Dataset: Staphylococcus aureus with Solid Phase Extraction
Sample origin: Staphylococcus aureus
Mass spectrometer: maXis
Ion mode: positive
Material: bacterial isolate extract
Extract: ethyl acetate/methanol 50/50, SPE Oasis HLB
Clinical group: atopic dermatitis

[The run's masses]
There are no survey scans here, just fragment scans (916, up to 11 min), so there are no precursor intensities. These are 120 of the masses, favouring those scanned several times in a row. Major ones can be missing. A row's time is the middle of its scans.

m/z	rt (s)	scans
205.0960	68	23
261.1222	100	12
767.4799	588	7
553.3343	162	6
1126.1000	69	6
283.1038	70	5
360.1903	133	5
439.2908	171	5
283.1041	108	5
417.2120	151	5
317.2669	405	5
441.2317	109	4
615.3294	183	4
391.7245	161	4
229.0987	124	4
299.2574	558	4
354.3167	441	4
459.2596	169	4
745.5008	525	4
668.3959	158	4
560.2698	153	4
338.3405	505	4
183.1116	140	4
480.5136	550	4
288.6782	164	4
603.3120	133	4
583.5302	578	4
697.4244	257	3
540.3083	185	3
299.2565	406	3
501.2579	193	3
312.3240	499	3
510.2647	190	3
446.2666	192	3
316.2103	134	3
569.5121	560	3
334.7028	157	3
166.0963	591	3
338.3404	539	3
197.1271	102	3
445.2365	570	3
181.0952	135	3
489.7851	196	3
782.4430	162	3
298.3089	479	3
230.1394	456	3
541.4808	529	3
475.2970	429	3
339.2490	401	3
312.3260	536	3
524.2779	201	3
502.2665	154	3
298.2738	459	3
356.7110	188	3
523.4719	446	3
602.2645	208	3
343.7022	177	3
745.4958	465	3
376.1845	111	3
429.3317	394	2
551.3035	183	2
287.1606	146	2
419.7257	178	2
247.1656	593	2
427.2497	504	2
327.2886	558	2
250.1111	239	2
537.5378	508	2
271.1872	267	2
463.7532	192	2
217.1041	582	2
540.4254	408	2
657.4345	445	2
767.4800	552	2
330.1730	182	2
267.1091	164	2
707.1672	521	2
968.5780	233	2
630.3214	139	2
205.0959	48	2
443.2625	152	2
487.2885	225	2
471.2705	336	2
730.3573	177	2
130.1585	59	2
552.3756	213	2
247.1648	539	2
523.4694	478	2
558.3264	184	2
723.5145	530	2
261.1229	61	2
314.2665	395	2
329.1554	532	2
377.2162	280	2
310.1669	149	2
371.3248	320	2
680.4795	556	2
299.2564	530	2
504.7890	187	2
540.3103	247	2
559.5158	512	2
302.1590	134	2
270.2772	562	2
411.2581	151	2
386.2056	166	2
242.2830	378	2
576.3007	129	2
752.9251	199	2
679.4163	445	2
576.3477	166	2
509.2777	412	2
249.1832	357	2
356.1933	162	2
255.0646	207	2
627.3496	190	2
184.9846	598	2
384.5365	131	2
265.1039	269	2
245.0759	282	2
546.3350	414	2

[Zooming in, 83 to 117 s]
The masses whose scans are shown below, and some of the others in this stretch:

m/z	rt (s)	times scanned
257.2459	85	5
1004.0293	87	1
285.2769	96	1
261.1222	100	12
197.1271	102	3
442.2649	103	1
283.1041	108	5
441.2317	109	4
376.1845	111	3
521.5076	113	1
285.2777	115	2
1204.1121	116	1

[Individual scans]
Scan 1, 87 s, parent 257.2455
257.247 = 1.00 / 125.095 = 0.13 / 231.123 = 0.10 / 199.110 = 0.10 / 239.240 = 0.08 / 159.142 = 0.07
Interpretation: Best ion formula, uncertain: C16H33O2+. This scan alone may not settle the call.

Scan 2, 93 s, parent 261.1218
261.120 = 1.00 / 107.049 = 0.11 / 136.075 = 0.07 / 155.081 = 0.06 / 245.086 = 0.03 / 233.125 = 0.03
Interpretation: Tentatively cyclo(tyrosyl-prolyl), O=C1NC(Cc2ccc(O)cc2)C(=O)N2CCCC12 or a related isomer (C14H16N2O3, [M+H]+). Estimated probability 0.51. Likely class: Carboxylic acids and derivatives.
Peak assignments:
m/z 107.049 C7H7O+
m/z 136.075 C8H10NO+
m/z 155.081 C7H11N2O2+
m/z 233.125 C13H17N2O2+
m/z 261.120 precursor

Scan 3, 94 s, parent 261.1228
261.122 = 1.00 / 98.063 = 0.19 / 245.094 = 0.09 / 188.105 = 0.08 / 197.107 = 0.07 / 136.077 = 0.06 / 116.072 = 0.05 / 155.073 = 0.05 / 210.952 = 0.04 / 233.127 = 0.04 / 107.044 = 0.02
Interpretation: Best ion formula, uncertain: C14H17N2O3+. Estimated probability 0.66.
Peak assignments:
m/z 107.044 C2H7N2O3+
m/z 116.072 C5H10NO2+
m/z 136.077 C8H10NO+
m/z 188.105 C12H14NO+
m/z 197.107 C13H13N2+
m/z 233.127 C13H17N2O2+
m/z 261.122 precursor

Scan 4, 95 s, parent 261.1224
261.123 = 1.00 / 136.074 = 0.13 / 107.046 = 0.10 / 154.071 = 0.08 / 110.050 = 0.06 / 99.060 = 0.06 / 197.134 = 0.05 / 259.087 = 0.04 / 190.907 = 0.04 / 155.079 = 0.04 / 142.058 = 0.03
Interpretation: Tentatively cyclo(tyrosyl-prolyl), O=C1NC(Cc2ccc(O)cc2)C(=O)N2CCCC12 or a related isomer (C14H16N2O3, [M+H]+).

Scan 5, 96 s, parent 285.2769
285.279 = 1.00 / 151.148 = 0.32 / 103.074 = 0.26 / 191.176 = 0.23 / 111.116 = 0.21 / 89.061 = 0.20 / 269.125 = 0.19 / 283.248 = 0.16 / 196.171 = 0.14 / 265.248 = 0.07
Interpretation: Tentatively stearic acid, CCCCCCCCCCCCCCCCCC(=O)O or a related isomer (C18H36O2, [M+H]+). Estimated probability 0.52.
Peak assignments:
m/z 103.074 C5H11O2+
m/z 111.116 C8H15+
m/z 151.148 C11H19+
m/z 285.279 precursor

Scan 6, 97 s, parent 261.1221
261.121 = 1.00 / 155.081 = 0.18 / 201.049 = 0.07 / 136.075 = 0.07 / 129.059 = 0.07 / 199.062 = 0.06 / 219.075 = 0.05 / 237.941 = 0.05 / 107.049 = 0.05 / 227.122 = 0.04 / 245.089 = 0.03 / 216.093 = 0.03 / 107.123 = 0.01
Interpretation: Tentatively cyclo(tyrosyl-prolyl), O=C1NC(Cc2ccc(O)cc2)C(=O)N2CCCC12 or a related isomer (C14H16N2O3, [M+H]+). This scan alone may not settle the call. Estimated probability 0.57.
Peak assignments:
m/z 107.049 C7H7O+
m/z 136.075 C8H10NO+
m/z 155.081 C7H11N2O2+
m/z 219.075 C11H11N2O3+
m/z 245.089 C13H13N2O3+
m/z 261.121 precursor

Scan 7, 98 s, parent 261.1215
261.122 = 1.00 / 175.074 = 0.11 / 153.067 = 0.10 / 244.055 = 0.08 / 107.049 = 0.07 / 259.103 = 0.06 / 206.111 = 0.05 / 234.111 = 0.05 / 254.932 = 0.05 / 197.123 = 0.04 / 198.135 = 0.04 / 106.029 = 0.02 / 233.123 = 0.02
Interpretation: Tentatively cyclo(tyrosyl-prolyl), O=C1NC(Cc2ccc(O)cc2)C(=O)N2CCCC12 or a related isomer (C14H16N2O3, [M+H]+). This scan alone may not settle the call. Estimated probability 0.57.
Peak assignments:
m/z 106.029 C6H4NO+
m/z 107.049 C7H7O+
m/z 153.067 C7H9N2O2+
m/z 175.074 C11H11O2+
m/z 234.111 C13H16NO3+
m/z 261.122 precursor

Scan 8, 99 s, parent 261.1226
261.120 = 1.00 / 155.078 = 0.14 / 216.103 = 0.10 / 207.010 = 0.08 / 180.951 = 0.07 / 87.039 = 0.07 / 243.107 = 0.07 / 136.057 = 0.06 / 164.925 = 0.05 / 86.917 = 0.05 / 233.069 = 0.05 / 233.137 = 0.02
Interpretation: The ion is C14H17N2O3+. This scan alone may not settle the call.

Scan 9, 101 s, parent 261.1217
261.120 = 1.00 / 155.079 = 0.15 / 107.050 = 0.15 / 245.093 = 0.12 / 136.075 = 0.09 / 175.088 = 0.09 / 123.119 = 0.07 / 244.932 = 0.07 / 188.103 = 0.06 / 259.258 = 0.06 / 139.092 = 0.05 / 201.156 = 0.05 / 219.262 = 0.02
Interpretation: Tentatively cyclo(tyrosyl-prolyl), O=C1NC(Cc2ccc(O)cc2)C(=O)N2CCCC12 or a related isomer (C14H16N2O3, [M+H]+). This scan alone may not settle the call. Estimated probability 0.60.
Peak assignments:
m/z 107.050 C7H7O+
m/z 136.075 C8H10NO+
m/z 155.079 C7H11N2O2+
m/z 175.088 C10H11N2O+
m/z 245.093 C13H13N2O3+
m/z 261.120 precursor
Chance of each structure for C14H16N2O3 [M+H]+:
39% cyclo(tyrosyl-prolyl), O=C1NC(Cc2ccc(O)cc2)C(=O)N2CCCC12
3% O=C1NC(C2CC2)C(=O)NC1Cc1ccc(O)cc1
58% none of these

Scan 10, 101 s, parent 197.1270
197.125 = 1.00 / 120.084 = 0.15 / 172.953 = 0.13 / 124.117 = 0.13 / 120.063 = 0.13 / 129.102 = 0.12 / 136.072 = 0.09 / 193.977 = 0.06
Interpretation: The ion is C10H17N2O2+. This scan alone may not settle the call.

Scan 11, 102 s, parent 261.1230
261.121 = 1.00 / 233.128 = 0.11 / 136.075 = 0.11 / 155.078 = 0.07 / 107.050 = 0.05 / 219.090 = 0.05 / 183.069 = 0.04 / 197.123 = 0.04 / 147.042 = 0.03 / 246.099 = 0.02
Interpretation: C14H17N2O3+; most likely C14H16N2O3 as [M+H]+. No structure assigned. Estimated probability 0.71.
Peak assignments:
m/z 107.050 C7H7O+
m/z 136.075 C8H10NO+
m/z 147.042 C9H7O2+
m/z 233.128 C13H17N2O2+
m/z 261.121 precursor
Chance of each structure for C14H16N2O3 [M+H]+:
15% cyclo(tyrosyl-prolyl), O=C1NC(Cc2ccc(O)cc2)C(=O)N2CCCC12
85% none of these

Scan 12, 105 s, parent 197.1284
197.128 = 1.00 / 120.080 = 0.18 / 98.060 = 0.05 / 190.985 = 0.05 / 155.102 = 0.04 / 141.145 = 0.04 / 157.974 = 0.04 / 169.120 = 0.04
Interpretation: Best ion formula, uncertain: C10H17N2O2+. Estimated probability 0.73.
Peak assignments:
m/z 98.060 C5H8NO+
m/z 120.080 C8H10N+
m/z 197.128 precursor

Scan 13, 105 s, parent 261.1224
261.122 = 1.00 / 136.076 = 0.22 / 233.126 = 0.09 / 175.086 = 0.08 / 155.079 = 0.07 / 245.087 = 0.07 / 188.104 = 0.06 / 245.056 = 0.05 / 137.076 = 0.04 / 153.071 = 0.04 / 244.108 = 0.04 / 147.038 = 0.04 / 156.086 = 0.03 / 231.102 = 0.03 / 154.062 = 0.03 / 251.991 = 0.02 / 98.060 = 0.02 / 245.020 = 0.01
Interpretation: C14H17N2O3+; most likely C14H16N2O3 as [M+H]+. No structure assigned. Estimated probability 0.81.
Peak assignments:
m/z 98.060 C5H8NO+
m/z 136.076 C8H10NO+
m/z 155.079 C7H11N2O2+
m/z 175.086 C10H11N2O+
m/z 188.104 C12H14NO+
m/z 233.126 C13H17N2O2+
m/z 261.122 precursor

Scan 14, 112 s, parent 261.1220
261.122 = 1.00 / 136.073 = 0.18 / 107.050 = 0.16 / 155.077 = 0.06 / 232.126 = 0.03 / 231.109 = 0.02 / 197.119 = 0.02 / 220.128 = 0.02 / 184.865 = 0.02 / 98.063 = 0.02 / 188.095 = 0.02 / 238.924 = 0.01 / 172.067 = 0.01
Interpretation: The ion is C14H17N2O3+. This scan alone may not settle the call.

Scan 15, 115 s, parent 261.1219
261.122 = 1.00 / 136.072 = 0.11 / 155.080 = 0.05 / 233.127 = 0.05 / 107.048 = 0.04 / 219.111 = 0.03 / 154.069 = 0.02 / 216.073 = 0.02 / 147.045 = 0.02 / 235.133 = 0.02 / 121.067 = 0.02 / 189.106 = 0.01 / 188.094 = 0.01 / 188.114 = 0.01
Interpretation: The ion is C14H17N2O3+. May be an in-source fragment.

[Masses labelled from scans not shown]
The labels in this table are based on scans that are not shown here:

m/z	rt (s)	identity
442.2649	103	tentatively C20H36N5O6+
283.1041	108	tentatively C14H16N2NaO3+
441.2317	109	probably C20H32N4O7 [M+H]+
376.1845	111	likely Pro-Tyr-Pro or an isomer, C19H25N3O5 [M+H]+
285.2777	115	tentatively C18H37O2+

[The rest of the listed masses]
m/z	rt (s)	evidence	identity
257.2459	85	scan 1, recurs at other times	tentatively C16H33O2+ (perhaps background, or a peak's tail)
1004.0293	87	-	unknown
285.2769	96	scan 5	tentatively stearic acid or an isomer, C18H36O2 [M+H]+
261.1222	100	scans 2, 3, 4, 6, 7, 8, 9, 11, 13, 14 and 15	tentatively cyclo(tyrosyl-prolyl) or an isomer, C14H16N2O3 [M+H]+
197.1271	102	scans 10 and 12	probably C10H17N2O2+
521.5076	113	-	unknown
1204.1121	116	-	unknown